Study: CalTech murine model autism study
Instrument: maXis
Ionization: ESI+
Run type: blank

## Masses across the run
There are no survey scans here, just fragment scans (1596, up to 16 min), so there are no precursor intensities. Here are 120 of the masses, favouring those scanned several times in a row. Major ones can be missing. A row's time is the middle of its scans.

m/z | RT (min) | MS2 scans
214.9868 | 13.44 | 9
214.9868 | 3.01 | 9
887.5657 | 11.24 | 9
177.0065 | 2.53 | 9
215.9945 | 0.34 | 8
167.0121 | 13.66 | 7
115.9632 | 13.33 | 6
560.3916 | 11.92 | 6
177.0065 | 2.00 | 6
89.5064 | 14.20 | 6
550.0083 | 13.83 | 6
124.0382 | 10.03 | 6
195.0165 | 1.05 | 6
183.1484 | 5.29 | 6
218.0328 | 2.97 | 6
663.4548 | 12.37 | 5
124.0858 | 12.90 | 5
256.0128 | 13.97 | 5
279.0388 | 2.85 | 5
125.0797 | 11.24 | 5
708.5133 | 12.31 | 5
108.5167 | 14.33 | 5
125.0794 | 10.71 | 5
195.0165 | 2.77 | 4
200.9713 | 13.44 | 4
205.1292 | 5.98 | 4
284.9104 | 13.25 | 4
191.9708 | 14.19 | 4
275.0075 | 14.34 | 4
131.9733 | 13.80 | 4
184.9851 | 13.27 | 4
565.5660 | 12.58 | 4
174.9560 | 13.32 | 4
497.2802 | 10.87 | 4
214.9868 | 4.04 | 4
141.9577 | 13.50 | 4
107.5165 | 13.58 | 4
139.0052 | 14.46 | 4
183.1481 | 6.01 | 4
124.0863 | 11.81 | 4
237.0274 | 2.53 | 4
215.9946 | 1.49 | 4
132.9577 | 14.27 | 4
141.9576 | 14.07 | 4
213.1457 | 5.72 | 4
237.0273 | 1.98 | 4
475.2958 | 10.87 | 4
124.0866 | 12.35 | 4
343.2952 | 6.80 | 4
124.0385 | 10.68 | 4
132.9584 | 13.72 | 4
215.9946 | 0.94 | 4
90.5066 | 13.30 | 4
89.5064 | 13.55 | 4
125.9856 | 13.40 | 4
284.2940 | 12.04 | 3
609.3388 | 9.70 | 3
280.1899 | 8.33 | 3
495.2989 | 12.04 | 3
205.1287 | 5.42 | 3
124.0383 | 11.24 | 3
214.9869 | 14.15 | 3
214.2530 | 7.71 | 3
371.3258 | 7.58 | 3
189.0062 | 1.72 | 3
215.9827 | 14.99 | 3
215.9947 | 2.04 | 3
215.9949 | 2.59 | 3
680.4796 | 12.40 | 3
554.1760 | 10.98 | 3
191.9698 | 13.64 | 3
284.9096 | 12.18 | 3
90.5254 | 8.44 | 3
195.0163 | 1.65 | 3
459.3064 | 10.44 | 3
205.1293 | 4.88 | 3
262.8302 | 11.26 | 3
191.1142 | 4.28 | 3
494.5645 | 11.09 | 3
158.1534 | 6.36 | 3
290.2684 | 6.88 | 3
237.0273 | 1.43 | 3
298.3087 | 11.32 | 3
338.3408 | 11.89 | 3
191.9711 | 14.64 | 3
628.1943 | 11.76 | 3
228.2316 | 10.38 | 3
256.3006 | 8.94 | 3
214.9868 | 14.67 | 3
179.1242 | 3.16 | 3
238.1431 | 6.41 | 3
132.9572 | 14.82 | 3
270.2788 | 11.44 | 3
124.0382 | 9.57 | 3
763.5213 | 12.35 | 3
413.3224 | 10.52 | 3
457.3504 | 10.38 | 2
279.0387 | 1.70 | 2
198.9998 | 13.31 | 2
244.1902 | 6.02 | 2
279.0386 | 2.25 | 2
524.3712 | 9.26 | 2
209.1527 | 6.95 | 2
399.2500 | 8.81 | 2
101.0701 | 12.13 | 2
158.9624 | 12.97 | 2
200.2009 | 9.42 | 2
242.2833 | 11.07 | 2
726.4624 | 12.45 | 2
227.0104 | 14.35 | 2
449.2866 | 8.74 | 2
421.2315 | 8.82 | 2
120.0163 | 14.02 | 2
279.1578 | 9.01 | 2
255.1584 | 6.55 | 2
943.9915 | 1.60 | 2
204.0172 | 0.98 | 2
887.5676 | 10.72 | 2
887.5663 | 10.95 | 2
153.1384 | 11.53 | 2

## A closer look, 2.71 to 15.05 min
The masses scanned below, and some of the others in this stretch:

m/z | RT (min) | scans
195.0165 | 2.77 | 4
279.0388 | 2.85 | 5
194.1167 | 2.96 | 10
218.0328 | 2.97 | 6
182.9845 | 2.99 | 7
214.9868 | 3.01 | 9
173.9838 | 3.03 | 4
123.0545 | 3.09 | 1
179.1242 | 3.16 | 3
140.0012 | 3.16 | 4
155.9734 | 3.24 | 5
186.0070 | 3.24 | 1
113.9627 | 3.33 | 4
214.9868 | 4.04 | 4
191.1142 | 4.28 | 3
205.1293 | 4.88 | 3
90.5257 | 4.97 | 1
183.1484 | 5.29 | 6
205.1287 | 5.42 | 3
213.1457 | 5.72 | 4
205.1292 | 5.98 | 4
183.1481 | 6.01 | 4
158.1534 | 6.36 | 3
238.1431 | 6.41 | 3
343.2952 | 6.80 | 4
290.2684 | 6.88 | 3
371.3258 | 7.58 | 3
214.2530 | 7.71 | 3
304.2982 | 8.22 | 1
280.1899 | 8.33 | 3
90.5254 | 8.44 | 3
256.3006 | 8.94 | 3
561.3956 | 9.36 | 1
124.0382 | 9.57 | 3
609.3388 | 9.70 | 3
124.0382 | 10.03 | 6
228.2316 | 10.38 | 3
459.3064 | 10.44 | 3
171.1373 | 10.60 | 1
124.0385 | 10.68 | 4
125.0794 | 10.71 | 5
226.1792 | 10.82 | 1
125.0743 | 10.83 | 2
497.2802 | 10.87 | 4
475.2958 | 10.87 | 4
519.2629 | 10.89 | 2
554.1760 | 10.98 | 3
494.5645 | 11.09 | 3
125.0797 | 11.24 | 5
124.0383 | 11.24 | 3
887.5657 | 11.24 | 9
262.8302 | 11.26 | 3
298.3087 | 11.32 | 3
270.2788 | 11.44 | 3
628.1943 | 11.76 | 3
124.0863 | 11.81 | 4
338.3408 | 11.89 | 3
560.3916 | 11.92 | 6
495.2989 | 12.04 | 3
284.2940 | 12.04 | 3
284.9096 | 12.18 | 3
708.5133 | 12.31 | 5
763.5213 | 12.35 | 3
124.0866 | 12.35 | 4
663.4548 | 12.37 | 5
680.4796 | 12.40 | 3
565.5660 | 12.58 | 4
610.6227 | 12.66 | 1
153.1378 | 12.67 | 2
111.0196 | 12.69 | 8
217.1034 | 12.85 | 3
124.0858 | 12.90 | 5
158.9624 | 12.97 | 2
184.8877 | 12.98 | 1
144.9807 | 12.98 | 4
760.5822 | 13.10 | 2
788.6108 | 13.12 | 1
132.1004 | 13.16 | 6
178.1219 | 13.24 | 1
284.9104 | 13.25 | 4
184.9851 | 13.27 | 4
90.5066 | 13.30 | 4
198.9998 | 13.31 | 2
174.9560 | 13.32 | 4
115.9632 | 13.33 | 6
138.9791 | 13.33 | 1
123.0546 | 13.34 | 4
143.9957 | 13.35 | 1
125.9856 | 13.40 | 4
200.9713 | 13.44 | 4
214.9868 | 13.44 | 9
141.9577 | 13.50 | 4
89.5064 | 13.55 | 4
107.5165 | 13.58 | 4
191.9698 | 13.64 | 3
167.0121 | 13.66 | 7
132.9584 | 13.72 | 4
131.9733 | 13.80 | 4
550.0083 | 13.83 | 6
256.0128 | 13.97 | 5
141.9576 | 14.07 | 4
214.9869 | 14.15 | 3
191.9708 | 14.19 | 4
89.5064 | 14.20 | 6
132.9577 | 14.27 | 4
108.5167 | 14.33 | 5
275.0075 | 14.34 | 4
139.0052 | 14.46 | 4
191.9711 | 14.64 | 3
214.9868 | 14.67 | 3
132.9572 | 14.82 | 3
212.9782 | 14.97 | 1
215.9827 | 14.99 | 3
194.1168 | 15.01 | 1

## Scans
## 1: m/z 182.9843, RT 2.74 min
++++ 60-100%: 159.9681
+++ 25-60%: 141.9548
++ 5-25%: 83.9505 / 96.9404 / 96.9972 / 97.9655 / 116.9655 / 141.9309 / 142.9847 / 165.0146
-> Likely inorganic or metal-containing ion. This scan alone may not settle the call.

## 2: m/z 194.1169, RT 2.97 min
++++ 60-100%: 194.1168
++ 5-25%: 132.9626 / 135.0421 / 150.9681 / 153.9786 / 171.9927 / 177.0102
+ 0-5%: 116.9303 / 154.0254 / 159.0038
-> Best ion formula, uncertain: C11H16NO2+. This scan alone may not settle the call.

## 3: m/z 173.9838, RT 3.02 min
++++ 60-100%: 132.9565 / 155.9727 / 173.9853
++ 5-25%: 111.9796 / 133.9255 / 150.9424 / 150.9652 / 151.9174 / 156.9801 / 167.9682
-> Best ion formula, uncertain: C5H4NO4S+. This scan alone may not settle the call.

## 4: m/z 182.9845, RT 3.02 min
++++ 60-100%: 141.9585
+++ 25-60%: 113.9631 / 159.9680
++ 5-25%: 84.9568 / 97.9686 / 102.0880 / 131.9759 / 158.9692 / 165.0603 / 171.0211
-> Likely inorganic or metal-containing ion.

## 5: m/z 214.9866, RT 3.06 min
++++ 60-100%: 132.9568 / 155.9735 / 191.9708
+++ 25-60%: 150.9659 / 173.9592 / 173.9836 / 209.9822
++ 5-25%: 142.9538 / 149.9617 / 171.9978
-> Likely inorganic or metal-containing ion.

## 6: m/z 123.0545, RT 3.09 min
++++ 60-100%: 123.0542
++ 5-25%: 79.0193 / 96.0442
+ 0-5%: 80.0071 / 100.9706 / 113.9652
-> Best ion formula, uncertain: C6H7N2O+. This scan alone may not settle the call.

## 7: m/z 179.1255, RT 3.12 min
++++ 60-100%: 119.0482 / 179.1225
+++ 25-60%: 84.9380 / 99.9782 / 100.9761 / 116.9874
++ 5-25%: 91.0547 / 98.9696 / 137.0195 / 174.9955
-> Best ion formula, uncertain: C11H16NO+. What was isolated is the M+1 isotope of that ion.

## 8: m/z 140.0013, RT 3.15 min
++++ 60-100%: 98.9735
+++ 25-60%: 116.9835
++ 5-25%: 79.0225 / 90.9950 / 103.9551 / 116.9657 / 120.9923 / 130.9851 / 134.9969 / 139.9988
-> Likely inorganic or metal-containing ion.

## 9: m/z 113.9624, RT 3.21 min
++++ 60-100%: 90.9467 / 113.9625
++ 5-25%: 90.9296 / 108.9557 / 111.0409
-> Likely inorganic or metal-containing ion. This scan alone may not settle the call.

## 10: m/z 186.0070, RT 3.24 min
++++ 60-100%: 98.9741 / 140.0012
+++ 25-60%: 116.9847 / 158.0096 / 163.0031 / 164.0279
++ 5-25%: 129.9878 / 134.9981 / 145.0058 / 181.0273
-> Likely calcium adduct ion: CaC6H7N2ONa+. This scan alone may not settle the call.

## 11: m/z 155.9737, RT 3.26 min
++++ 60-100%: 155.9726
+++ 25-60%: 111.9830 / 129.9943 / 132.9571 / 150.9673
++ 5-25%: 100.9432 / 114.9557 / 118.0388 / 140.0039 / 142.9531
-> Likely inorganic or metal-containing ion.

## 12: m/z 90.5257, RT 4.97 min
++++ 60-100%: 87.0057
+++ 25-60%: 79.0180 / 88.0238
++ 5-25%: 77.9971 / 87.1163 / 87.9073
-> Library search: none. Formula: undetermined.

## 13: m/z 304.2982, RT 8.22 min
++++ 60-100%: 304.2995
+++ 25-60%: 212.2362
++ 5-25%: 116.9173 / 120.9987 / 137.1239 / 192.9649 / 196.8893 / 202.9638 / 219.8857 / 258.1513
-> [M]+ of C21H38N; a weak lead is Benzododecinium, CCCCCCCCCCCC[N+](C)(C)Cc1ccccc1 or something close to it.

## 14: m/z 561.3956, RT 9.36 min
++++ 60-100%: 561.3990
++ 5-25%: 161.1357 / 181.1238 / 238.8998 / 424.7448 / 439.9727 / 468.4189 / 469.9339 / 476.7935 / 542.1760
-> Best ion formula, uncertain: C28H58NaO9+. Another ion of the same compound would help confirm this.

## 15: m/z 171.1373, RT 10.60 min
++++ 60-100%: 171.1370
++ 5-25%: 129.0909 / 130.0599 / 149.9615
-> Best ion formula, uncertain: C10H19O2+.

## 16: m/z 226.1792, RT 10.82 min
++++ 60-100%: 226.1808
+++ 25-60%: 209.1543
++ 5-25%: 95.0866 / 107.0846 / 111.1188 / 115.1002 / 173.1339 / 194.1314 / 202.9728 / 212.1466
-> Best ion formula, uncertain: C13H24NO2+.

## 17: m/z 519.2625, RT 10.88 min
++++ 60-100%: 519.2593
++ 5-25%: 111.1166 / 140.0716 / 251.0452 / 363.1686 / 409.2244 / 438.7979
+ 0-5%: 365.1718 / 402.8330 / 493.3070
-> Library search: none. Formula: undetermined.

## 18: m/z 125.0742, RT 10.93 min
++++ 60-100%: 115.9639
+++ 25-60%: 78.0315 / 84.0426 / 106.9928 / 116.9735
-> Likely inorganic or metal-containing ion. This scan alone may not settle the call.

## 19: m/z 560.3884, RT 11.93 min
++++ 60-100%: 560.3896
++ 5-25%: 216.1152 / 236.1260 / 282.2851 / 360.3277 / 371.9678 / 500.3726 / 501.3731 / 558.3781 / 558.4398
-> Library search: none. Formula: undetermined.

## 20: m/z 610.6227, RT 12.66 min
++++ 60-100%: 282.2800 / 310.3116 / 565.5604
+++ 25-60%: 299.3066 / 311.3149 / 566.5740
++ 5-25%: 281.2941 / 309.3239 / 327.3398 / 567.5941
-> Best ion formula, uncertain: C38H80N3O2+. Another ion of the same compound would help confirm this.
Peak formulas, by exact mass:
- 281.2941: C18H37N2+
- 282.2800: C18H36NO+
- 299.3066: C18H39N2O+
- 309.3239: C20H41N2+
- 310.3116: C20H40NO+

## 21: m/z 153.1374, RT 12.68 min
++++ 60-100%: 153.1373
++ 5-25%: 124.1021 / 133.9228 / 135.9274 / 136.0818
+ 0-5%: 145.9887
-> Best ion formula, uncertain: C9H17N2+. This scan alone may not settle the call.

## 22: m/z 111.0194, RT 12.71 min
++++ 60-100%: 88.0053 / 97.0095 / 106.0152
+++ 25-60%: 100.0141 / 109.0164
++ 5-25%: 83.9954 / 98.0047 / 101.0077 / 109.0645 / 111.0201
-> The ion is C2H8O3P+. This scan alone may not settle the call. Some main peaks are unassigned, so the spectrum may be mixed.

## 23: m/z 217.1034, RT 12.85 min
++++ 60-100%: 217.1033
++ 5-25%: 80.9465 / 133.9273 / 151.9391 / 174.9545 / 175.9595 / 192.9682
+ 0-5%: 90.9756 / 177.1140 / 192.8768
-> Likely inorganic or metal-containing ion. This scan alone may not settle the call.

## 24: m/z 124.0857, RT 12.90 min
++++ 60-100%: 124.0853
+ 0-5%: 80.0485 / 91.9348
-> C6H10N3+; most likely C6H9N3 as [M+H]+. No structure assigned. This scan alone may not settle the call.
Possible structures for C6H9N3 [M+H]+ (probability):
- benzene-1,3,5-triamine, Nc1cc(N)cc(N)c1: 0.22
- benzene-1,2,4-triamine, Nc1ccc(N)c(N)c1: 0.05
- something else: 0.73
Peak formulas, by exact mass:
- 80.0485: C5H6N+ (CH4N2 lost)
- 124.0853: precursor

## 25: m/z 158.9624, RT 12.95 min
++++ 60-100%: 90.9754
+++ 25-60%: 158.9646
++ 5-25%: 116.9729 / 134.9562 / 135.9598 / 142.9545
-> Likely salt cluster ion. This scan alone may not settle the call.

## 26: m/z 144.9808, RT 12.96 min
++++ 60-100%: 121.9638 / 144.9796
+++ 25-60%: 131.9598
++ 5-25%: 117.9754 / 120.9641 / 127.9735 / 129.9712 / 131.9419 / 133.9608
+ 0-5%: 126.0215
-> Likely inorganic or metal-containing ion.

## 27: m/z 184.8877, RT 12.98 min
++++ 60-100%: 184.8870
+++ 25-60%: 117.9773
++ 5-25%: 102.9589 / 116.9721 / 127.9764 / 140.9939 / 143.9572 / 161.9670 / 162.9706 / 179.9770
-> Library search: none. Formula: undetermined.

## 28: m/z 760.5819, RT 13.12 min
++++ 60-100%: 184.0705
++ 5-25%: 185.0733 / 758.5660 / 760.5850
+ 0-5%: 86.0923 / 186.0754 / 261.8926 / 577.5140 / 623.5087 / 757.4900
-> The ion is C42H83NO8P+. This scan alone may not settle the call.

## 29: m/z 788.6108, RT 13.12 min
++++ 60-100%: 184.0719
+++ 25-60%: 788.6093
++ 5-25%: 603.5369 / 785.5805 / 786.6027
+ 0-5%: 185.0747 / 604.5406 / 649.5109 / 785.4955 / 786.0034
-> Likely the lipid PC 36:1 (C44H86NO8P, [M+H]+).
Peak formulas, by exact mass:
- 184.0719: C5H15NO4P+
- 649.5109: C36H74O7P+ (C8H13NO lost)

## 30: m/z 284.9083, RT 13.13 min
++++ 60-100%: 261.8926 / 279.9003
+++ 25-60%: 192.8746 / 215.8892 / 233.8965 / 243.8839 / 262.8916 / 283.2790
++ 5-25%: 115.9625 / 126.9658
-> Likely inorganic or metal-containing ion. This scan alone may not settle the call.

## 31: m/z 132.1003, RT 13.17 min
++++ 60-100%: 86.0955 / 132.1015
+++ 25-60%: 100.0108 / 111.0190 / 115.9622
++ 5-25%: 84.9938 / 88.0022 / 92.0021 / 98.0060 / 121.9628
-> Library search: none. Formula: undetermined. Precursor loses CH2O2 to 86.0955.

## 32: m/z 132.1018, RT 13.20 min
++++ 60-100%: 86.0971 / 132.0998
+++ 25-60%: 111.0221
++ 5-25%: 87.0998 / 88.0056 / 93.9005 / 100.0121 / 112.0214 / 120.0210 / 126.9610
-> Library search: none. Formula: undetermined. Precursor loses CH2O2 to 86.0971.

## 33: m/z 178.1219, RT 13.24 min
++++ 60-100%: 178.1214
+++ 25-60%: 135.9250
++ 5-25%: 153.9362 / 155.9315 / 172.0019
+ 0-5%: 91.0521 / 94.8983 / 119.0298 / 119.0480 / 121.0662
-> The ion is C11H16NO+. This scan alone may not settle the call.

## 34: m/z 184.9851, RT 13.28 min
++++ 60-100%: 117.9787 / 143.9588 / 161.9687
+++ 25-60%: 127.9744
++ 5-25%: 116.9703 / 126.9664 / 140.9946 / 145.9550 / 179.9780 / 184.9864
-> Likely inorganic or metal-containing ion.

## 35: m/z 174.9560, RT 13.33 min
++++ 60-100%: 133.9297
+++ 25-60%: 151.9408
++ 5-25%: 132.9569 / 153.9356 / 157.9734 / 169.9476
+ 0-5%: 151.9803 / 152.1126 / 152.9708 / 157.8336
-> Likely inorganic or metal-containing ion.

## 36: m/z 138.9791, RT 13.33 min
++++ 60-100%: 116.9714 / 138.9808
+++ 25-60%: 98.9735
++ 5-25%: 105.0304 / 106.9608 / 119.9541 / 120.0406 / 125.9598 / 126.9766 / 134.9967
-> Likely inorganic or metal-containing ion. This scan alone may not settle the call.

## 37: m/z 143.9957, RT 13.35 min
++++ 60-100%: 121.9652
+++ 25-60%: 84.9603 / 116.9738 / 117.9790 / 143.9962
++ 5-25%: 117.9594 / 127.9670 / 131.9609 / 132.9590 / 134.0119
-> Likely inorganic or metal-containing ion.

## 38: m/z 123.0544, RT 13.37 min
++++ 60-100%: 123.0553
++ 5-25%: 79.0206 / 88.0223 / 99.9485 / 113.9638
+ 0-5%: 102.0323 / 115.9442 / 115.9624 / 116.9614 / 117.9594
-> Best ion formula, uncertain: C6H7N2O+.

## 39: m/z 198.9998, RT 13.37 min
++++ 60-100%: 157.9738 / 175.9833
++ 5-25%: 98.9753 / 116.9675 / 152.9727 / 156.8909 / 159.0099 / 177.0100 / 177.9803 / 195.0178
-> Likely inorganic or metal-containing ion. This scan alone may not settle the call.

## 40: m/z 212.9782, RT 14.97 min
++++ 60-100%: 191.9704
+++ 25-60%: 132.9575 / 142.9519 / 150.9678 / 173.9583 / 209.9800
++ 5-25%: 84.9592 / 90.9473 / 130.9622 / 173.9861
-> Likely inorganic or metal-containing ion.

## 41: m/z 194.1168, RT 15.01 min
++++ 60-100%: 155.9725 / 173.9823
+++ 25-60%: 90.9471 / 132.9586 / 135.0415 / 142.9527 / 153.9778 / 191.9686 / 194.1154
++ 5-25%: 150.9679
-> Best ion formula, uncertain: C11H16NO2+. Some main peaks are unassigned, so the spectrum may be mixed.

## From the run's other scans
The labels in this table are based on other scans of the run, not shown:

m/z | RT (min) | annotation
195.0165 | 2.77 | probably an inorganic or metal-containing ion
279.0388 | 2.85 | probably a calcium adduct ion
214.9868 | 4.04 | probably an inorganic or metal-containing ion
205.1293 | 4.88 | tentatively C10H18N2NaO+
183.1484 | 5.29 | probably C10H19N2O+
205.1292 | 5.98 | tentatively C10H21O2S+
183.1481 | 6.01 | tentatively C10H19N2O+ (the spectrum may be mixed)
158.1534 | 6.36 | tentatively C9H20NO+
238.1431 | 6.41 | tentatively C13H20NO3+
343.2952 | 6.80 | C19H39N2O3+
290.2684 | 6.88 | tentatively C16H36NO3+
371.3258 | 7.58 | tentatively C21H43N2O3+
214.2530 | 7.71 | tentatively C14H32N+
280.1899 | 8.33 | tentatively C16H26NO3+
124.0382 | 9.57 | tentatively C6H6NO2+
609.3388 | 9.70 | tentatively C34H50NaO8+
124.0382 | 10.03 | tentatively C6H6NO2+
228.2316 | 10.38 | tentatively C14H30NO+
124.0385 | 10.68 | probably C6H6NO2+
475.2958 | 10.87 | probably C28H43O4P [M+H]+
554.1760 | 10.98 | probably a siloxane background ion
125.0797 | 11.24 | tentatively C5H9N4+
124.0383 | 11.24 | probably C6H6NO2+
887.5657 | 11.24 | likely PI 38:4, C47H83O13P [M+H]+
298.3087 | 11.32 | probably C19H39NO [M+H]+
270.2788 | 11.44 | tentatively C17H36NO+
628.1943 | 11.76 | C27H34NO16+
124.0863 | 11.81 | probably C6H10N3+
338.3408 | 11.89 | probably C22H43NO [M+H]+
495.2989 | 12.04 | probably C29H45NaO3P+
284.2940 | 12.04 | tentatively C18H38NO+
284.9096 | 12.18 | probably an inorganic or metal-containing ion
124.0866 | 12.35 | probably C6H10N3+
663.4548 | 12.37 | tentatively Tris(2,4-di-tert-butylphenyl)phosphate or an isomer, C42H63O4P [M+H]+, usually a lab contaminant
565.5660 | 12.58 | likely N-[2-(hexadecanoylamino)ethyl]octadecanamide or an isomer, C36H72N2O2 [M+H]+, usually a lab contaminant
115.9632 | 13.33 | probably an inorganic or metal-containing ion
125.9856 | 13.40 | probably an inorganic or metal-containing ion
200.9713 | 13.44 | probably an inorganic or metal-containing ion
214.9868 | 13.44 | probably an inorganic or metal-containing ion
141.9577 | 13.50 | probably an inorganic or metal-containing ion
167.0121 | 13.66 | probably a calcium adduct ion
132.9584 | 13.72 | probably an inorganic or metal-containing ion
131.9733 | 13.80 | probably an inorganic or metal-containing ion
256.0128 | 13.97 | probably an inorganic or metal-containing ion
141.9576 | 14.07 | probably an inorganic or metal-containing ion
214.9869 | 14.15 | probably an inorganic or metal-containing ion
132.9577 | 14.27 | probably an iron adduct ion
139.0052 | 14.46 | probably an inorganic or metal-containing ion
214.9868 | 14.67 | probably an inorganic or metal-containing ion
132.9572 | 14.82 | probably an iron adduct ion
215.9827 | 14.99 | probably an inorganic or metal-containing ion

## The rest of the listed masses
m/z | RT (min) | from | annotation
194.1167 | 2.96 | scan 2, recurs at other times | tentatively C11H16NO2+ (perhaps background, or a peak's tail)
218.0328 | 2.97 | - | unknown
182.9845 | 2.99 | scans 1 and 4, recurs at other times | probably an inorganic or metal-containing ion (perhaps background, or a peak's tail)
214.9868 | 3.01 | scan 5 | probably an inorganic or metal-containing ion
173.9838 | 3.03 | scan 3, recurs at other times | tentatively C5H4NO4S+ (perhaps background, or a peak's tail)
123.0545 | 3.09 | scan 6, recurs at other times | tentatively C6H7N2O+ (perhaps background, or a peak's tail)
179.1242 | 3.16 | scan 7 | perhaps an isotope peak of C11H16NO+
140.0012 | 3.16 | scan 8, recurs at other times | probably an inorganic or metal-containing ion (perhaps background, or a peak's tail)
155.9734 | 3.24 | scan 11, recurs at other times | probably an inorganic or metal-containing ion (perhaps background, or a peak's tail)
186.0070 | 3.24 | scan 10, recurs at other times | probably a calcium adduct ion (perhaps background, or a peak's tail)
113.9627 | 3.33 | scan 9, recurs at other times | probably an inorganic or metal-containing ion (perhaps background, or a peak's tail)
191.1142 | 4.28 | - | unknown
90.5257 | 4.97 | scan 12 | unknown
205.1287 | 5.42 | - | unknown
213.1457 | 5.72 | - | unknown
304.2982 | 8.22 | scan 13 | tentatively Benzododecinium or an isomer, C21H38N [M]+, usually a lab contaminant
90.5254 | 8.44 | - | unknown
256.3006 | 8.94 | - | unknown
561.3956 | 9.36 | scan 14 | tentatively C28H58NaO9+
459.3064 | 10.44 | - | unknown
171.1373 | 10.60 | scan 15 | tentatively C10H19O2+
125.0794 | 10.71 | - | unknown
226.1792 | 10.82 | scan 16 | tentatively C13H24NO2+
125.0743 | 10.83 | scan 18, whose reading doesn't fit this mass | unknown
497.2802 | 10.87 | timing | probably [M+Na]+ of the molecule that gives 475.2958 (C28H43O4P)
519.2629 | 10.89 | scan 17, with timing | probably [M+2Na-H]+ of the molecule that gives 475.2958 (C28H43O4P)
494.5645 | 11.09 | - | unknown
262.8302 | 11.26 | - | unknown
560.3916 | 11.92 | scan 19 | unknown
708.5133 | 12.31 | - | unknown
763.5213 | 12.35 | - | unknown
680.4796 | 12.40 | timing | probably [M+NH4]+ of the molecule that gives 663.4548 (tentatively Tris(2,4-di-tert-butylphenyl)phosphate or an isomer), usually a lab contaminant
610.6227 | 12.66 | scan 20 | tentatively C38H80N3O2+
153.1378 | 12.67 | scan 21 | tentatively C9H17N2+
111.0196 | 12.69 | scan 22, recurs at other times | probably C2H8O3P+ (the spectrum may be mixed) (perhaps background, or a peak's tail)
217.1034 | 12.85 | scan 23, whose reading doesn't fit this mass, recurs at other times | unknown (perhaps background, or a peak's tail)
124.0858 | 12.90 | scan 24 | probably C6H9N3 [M+H]+
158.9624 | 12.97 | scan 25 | probably a salt cluster ion
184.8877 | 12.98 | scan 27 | unknown
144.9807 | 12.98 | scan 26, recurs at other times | probably an inorganic or metal-containing ion (perhaps background, or a peak's tail)
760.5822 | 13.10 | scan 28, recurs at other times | probably C42H83NO8P+ (perhaps background, or a peak's tail)
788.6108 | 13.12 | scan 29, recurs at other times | likely PC 36:1, C44H86NO8P [M+H]+ (perhaps background, or a peak's tail)
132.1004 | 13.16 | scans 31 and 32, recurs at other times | unknown (perhaps background, or a peak's tail)
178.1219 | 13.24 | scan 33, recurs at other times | probably C11H16NO+ (perhaps background, or a peak's tail)
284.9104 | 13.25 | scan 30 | probably an inorganic or metal-containing ion
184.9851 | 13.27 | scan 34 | probably an inorganic or metal-containing ion
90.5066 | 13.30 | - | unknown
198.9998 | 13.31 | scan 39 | probably an inorganic or metal-containing ion
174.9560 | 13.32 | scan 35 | probably an inorganic or metal-containing ion
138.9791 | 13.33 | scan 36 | probably an inorganic or metal-containing ion
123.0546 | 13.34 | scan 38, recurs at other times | tentatively C6H7N2O+ (perhaps background, or a peak's tail)
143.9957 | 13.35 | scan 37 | probably an inorganic or metal-containing ion
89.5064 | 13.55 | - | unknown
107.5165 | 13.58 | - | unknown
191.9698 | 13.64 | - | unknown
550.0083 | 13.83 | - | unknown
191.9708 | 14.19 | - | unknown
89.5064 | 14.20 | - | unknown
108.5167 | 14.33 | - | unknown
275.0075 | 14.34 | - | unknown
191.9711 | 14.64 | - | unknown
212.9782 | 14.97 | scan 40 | probably an inorganic or metal-containing ion
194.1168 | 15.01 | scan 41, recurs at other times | tentatively C11H16NO2+ (the spectrum may be mixed) (perhaps background, or a peak's tail)

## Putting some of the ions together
- At 10.87 min, 3 masses probably come from one molecule, C28H43O4P: 475.2958 [M+H]+, 497.2802 [M+Na]+ and 519.2629 [M+2Na-H]+.
- At 12.37 min, 2 masses probably come from one molecule, tentatively Tris(2,4-di-tert-butylphenyl)phosphate or an isomer (C42H63O4P), usually a lab contaminant: 663.4548 [M+H]+ and 680.4796 [M+NH4]+.